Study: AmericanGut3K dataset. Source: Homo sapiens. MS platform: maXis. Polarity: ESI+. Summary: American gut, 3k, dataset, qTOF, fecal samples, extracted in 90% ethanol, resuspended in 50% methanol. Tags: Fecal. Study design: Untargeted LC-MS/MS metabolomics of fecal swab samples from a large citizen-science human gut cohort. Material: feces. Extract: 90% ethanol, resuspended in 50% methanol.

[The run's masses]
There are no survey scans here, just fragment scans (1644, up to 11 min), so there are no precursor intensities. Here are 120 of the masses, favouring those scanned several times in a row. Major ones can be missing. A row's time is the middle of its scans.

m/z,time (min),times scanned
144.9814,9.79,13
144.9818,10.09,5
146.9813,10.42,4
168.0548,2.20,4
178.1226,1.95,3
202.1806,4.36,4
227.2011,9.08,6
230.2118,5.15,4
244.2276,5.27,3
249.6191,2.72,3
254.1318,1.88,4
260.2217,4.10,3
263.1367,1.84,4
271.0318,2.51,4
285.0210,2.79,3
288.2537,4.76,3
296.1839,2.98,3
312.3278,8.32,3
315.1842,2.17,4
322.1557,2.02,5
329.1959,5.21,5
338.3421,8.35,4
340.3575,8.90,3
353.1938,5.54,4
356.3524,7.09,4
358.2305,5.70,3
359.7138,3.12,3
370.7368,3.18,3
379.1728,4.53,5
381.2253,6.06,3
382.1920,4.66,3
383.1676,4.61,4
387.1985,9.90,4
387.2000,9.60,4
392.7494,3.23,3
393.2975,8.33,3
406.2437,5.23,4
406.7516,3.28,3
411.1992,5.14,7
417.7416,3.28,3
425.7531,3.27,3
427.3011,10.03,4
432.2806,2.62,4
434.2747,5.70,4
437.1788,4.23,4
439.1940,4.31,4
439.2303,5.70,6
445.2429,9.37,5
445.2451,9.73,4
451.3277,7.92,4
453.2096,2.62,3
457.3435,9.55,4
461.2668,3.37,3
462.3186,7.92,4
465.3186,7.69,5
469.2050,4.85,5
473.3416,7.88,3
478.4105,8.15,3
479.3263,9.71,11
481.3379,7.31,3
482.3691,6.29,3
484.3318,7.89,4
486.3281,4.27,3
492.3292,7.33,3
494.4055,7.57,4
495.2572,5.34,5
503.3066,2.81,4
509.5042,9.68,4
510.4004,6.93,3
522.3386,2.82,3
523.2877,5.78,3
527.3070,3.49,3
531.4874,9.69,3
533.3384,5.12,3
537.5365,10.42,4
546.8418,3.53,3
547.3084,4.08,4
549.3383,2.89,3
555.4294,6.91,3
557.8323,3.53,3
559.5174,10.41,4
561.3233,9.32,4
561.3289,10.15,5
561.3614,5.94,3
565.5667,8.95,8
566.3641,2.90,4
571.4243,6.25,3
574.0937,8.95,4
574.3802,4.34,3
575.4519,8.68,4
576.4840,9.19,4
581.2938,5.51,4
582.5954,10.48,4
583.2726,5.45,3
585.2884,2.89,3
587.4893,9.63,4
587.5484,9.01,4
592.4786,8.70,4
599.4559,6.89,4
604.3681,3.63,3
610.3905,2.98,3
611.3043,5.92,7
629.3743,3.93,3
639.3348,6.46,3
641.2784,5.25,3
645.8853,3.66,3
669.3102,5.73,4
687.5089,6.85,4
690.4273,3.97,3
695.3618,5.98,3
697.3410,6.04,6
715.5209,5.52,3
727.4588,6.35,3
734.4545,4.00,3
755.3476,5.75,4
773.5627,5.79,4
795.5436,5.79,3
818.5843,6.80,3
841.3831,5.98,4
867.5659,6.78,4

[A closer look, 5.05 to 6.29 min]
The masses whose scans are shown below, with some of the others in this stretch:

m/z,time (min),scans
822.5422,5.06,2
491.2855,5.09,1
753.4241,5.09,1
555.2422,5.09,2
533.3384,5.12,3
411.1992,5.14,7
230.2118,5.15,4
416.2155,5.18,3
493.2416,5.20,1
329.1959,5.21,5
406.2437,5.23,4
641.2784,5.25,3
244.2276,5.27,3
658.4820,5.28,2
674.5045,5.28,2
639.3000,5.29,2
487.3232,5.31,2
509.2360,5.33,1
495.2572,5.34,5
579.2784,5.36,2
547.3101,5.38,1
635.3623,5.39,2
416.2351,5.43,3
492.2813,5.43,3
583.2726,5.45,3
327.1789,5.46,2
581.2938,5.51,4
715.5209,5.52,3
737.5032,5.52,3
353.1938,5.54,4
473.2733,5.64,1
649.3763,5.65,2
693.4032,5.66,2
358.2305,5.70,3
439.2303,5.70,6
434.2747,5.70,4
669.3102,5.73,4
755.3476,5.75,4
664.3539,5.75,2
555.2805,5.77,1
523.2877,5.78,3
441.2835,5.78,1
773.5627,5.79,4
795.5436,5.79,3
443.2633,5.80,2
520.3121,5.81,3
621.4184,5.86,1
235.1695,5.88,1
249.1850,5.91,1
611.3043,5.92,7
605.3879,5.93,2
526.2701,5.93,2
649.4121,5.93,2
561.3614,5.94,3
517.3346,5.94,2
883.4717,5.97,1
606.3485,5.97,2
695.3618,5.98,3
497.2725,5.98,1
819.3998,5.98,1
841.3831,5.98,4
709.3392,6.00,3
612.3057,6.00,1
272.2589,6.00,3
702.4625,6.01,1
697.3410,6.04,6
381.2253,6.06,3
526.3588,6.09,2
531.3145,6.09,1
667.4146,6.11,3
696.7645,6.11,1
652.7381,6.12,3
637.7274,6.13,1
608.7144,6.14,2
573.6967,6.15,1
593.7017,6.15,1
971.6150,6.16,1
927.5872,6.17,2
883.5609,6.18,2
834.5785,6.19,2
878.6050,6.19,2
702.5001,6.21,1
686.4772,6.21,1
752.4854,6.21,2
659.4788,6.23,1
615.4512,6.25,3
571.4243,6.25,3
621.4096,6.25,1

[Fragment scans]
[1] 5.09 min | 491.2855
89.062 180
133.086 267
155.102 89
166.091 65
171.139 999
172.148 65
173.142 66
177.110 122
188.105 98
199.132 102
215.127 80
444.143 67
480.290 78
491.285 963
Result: Low-mass fragments fit 171.139 C10H19O2+.

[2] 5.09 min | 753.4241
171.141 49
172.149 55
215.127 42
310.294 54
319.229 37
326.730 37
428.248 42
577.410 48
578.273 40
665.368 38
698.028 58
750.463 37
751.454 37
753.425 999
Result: Tentative composition C34H66NaO16+. This ion alone may not settle the call.

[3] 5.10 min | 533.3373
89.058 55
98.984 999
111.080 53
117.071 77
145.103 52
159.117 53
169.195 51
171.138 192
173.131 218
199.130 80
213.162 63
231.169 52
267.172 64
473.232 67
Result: Tentative composition C24H55O8P2+. This scan alone may not settle the call.
Assigned peaks:
  213.162: C16H21+
  171.138: C10H19O2+
  169.195: C12H25+
  159.117: C12H15+
  117.071: C9H9+
  111.080: C7H11O+
  98.984: H4O4P+

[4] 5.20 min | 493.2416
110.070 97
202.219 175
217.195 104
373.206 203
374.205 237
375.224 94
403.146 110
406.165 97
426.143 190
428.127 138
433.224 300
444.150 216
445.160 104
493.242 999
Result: Tentative composition C24H38NaO9+. This scan alone may not settle the call.

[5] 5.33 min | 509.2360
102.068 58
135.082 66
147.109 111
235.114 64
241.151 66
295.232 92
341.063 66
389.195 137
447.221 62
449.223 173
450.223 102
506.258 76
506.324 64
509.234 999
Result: Tentative composition C24H38NaO10+. This scan alone may not settle the call.

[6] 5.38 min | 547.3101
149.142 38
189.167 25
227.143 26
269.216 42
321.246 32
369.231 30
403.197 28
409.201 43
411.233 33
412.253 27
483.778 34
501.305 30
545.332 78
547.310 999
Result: Mass differences fit CH2O2 to 501.305.

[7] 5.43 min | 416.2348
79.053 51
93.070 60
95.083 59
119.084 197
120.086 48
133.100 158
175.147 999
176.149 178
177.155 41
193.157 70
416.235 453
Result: [M+H]+ of C23H33N3O2S; best candidate, uncertain: Cc1cc(C(C)(C)C)cc(C)c1CN1CCN(c2ccc(S(N)(=O)=O)cc2)CC1.
Chance of each structure for C23H33N3O2S [M+H]+:
  Cc1cc(C(C)(C)C)cc(C)c1CN1CCN(c2ccc(S(N)(=O)=O)cc2)CC1 0.51
  not listed 0.49
Assigned peaks:
  416.235: C23H34N3O2S+ (precursor)
  175.147: C13H19+
  119.084: C9H11+
  93.070: C7H9+
  79.053: C6H7+

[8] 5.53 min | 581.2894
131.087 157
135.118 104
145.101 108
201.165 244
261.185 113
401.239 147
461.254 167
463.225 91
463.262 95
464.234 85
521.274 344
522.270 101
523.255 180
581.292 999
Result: Tentative composition C28H46NaO11+. This scan alone may not settle the call.

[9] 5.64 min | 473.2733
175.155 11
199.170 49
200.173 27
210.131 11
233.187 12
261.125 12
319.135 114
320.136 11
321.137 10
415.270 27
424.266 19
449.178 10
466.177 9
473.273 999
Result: [M+Na]+ of C22H42O9; best candidate, uncertain: CCCCCCCCCC(=O)OCCOCCOCCOCCOCCOCC(=O)O. This scan alone may not settle the call.
Chance of each structure for C22H42O9 [M+Na]+:
  CCCCCCCCCC(=O)OCCOCCOCCOCCOCCOCC(=O)O 0.60
  not listed 0.40
Assigned peaks:
  473.273: C22H42NaO9+ (precursor)
  415.270: C22H39O7+
  319.135: C12H24NaO8+
  233.187: C14H26NaO+
  199.170: C12H23O2+

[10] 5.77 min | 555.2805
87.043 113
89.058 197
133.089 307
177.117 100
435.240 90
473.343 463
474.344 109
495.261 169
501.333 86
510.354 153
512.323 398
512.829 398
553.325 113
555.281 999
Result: Mass differences fit C2H4O2 to 495.261. Low-mass fragments fit 87.043 C4H7O2+.

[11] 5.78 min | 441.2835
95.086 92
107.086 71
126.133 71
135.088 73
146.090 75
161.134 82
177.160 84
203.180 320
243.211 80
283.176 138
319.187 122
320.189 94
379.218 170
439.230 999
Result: Tentative composition C24H41O7+. This scan alone may not settle the call. Some main peaks are unassigned, so the spectrum may be mixed.

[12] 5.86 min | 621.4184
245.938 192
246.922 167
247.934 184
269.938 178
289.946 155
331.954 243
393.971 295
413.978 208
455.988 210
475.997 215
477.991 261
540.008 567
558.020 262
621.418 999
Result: Tentative composition C30H62NaO11+. This ion alone may not settle the call. Some main peaks are unassigned, so the spectrum may be mixed.

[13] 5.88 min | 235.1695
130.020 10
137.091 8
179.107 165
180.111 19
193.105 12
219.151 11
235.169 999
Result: C15H23O2+; most likely C15H22O2 as [M+H]+. No structure assigned.
Assigned peaks:
  235.169: C15H23O2+ (precursor)
  179.107: C11H15O2+

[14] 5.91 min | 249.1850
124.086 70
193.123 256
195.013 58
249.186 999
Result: C16H25O2+; most likely C16H24O2 as [M+H]+. No structure assigned.
Assigned peaks:
  249.186: C16H25O2+ (precursor)
  193.123: C12H17O2+

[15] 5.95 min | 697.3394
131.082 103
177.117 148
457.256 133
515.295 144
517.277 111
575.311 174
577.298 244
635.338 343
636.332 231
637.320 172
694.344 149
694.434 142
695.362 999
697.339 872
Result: Tentative composition C33H54NaO14+. This scan alone may not settle the call.

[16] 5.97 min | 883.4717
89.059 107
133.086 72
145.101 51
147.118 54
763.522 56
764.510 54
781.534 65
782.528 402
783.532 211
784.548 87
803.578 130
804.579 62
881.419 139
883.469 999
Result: Low-mass fragments fit 145.101 C11H13+, 89.059 C4H9O2+. Commonly read as 89.059 (polyethylene glycol unit), though other structures fit.

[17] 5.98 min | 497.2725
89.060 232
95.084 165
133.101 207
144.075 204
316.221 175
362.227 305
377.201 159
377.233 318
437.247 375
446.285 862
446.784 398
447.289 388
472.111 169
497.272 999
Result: Low-mass fragments fit 144.075 C5H10N3O2+, 89.060 C4H9O2+. Commonly read as 89.060 (polyethylene glycol unit), though other structures fit.

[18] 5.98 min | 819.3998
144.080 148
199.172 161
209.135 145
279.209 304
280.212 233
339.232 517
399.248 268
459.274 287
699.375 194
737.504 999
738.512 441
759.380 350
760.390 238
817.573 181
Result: Tentative composition C39H63O18+. This scan alone may not settle the call.

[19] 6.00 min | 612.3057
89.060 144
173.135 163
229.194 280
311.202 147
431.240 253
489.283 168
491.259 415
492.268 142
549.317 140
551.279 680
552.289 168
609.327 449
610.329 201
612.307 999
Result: C29H48NaO12+; most likely C29H48O12 as [M+Na]+. No structure assigned. The selected precursor is its M+1 isotope peak.

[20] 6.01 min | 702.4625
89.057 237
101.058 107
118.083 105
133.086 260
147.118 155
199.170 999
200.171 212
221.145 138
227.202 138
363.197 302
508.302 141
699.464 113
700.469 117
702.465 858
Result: Tentative composition C33H68NO14+.
Assigned peaks:
  702.465: C33H68NO14+ (precursor)
  363.197: C24H27O3+
  199.170: C12H23O2+

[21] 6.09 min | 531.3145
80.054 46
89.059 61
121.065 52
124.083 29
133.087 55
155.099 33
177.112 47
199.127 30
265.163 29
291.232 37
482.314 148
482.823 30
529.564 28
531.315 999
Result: Low-mass fragments fit 89.059 C4H9O2+. Commonly read as 89.059 (polyethylene glycol unit), though other structures fit.

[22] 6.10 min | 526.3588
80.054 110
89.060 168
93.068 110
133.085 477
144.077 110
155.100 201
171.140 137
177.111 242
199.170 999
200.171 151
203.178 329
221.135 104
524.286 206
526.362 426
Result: Low-mass fragments fit 89.060 C4H9O2+. Commonly read as 89.060 (polyethylene glycol unit), though other structures fit.

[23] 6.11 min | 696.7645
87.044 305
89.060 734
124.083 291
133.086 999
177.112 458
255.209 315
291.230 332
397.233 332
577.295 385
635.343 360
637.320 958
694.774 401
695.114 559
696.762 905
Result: Low-mass fragments fit 89.060 C4H9O2+, 87.044 C4H7O2+. Commonly read as 89.060 (polyethylene glycol unit), though other structures fit.

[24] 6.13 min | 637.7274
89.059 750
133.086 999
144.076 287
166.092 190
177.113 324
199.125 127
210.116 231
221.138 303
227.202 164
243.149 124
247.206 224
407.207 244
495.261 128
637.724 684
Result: Low-mass fragments fit 89.059 C4H9O2+. Commonly read as 89.059 (polyethylene glycol unit), though other structures fit.

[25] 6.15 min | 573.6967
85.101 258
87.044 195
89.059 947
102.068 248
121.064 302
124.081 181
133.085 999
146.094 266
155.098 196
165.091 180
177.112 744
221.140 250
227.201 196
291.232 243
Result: Low-mass fragments fit 165.091 C10H13O2+, 89.059 C4H9O2+, 87.044 C4H7O2+, 85.101 C6H13+. Commonly read as 89.059 (polyethylene glycol unit), though other structures fit.

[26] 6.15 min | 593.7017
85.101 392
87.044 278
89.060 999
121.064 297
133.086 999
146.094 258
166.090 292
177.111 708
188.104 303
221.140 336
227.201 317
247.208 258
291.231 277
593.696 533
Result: Low-mass fragments fit 89.060 C4H9O2+, 87.044 C4H7O2+, 85.101 C6H13+. Commonly read as 89.060 (polyethylene glycol unit), though other structures fit.

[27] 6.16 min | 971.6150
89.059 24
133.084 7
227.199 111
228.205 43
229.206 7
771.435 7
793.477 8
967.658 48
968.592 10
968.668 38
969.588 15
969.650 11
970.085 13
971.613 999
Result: Tentative composition C46H92NaO19+. This ion alone may not settle the call.

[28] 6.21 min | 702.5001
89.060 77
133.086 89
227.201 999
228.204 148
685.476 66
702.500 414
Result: Likely CCCCCCCCCCCC(=O)OCCOCCOCCOCCOCCOCCOCCOCCOCCOCCOCCO or a close isomer (C34H68O13, [M+NH4]+). Likely class: Fatty Acyls.
Assigned peaks:
  702.500: C34H72NO13+ (precursor)
  685.476: C34H69O13+
  227.201: C14H27O2+
  89.060: C4H9O2+

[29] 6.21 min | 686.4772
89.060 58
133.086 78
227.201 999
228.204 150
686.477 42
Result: Low-mass fragments fit 89.060 C4H9O2+.

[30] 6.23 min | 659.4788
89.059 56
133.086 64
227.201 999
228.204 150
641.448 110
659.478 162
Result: Low-mass fragments fit 89.059 C4H9O2+.

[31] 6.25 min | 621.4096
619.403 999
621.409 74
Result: C30H60NaO11+; most likely C30H60O11 as [M+Na]+. No structure assigned. The selected precursor is its M+2 isotope peak.

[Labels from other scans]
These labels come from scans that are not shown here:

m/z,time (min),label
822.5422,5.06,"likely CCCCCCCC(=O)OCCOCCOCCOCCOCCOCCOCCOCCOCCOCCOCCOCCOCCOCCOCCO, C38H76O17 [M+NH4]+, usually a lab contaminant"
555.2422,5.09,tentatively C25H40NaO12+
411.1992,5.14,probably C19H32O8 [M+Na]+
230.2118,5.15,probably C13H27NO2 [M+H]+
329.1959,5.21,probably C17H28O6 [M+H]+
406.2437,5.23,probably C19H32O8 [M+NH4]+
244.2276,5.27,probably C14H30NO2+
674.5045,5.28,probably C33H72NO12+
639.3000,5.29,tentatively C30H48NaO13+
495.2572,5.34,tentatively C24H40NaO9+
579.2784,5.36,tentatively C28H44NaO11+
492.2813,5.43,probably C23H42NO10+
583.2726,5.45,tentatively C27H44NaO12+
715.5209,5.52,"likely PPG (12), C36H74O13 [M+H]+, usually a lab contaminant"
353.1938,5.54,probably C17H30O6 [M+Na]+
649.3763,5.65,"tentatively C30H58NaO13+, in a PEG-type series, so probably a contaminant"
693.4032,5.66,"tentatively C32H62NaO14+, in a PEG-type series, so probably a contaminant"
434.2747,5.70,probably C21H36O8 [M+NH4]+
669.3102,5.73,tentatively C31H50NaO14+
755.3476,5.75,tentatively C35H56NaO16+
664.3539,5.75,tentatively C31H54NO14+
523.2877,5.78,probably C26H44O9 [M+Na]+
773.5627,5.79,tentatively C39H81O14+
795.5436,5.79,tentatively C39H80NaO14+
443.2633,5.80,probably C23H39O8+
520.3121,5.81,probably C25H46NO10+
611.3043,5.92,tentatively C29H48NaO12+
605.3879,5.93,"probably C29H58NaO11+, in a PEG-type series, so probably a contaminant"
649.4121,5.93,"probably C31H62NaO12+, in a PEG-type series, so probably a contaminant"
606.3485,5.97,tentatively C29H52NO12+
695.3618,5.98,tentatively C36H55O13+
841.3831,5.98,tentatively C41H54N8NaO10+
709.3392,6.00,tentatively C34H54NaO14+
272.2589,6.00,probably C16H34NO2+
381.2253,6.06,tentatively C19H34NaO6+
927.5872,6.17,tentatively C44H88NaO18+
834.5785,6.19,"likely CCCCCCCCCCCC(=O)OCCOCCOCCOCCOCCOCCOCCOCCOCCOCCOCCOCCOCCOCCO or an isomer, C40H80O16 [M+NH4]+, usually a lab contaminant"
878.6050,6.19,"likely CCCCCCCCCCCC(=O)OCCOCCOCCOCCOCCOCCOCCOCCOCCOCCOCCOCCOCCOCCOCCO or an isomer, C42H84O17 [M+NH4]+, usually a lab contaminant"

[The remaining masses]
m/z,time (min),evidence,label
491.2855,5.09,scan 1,unassigned
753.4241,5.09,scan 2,tentatively C34H66NaO16+
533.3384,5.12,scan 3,tentatively C24H55O8P2+
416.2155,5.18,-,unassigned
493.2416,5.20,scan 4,tentatively C24H38NaO9+
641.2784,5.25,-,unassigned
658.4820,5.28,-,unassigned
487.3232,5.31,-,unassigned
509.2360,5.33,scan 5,tentatively C24H38NaO10+
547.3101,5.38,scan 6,unassigned
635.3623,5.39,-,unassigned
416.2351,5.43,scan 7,"tentatively Cc1cc(C(C)(C)C)cc(C)c1CN1CCN(c2ccc(S(N)(=O)=O)cc2)CC1, C23H33N3O2S [M+H]+"
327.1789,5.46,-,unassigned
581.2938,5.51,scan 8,tentatively C28H46NaO11+
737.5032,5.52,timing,"probably [M+Na]+ of the molecule that gives 715.5209 (likely PPG (12)), usually a lab contaminant"
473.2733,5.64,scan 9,"tentatively CCCCCCCCCC(=O)OCCOCCOCCOCCOCCOCC(=O)O, C22H42O9 [M+Na]+, usually a lab contaminant"
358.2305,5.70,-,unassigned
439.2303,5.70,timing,probably [M+Na]+ of the molecule that gives 434.2747 (C21H36O8)
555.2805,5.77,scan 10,unassigned
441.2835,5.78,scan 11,tentatively C24H41O7+ (the spectrum may be mixed)
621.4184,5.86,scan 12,tentatively C30H62NaO11+ (the spectrum may be mixed)
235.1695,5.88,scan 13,probably C15H22O2 [M+H]+
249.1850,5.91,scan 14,probably C16H24O2 [M+H]+
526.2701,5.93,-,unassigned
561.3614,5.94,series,"probably an ethoxylated polymer, one of a series 44.026 Da apart in neutral mass"
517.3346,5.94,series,"probably an ethoxylated polymer, one of a series 44.026 Da apart in neutral mass"
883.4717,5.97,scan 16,unassigned
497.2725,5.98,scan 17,unassigned
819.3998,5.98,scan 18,tentatively C39H63O18+
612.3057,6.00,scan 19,perhaps an isotope peak of C29H48NaO12+
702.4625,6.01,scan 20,tentatively C33H68NO14+
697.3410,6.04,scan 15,tentatively C33H54NaO14+
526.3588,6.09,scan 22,unassigned
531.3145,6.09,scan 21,unassigned
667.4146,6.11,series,"probably an ethoxylated polymer, one of a series 44.026 Da apart in neutral mass"
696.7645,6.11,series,"probably an ethoxylated polymer, one of a series 44.026 Da apart in neutral mass"
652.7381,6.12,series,"probably an ethoxylated polymer, one of a series 44.026 Da apart in neutral mass"
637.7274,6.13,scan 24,unassigned
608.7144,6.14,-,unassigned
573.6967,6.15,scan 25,unassigned
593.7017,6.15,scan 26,unassigned
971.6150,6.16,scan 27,tentatively C46H92NaO19+
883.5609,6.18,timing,"probably [M+Na]+ of the molecule that gives 878.6050 (C42H84O17), usually a lab contaminant"
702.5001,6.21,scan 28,"likely CCCCCCCCCCCC(=O)OCCOCCOCCOCCOCCOCCOCCOCCOCCOCCOCCO or an isomer, C34H68O13 [M+NH4]+, usually a lab contaminant"
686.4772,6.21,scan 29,unassigned
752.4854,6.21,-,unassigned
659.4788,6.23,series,"probably an ethoxylated polymer, one of a series 44.026 Da apart in neutral mass"
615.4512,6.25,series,"probably an ethoxylated polymer, one of a series 44.026 Da apart in neutral mass"
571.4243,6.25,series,"probably an ethoxylated polymer, one of a series 44.026 Da apart in neutral mass"
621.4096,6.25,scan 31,perhaps an isotope peak of C30H60NaO11+

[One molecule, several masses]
- At 5.52 min, 2 masses probably come from one molecule, likely PPG (12) (C36H74O13), usually a lab contaminant: 715.5209 [M+H]+ and 737.5032 [M+Na]+.
- At 5.70 min, 2 masses probably come from one molecule, C21H36O8: 434.2747 [M+NH4]+ and 439.2303 [M+Na]+.
- At 6.19 min, 2 masses probably come from one molecule, likely CCCCCCCCCCCC(=O)OCCOCCOCCOCCOCCOCCOCCOCCOCCOCCOCCOCCOCCOCCOCCO or an isomer (C42H84O17), usually a lab contaminant: 878.6050 [M+NH4]+ and 883.5609 [M+Na]+.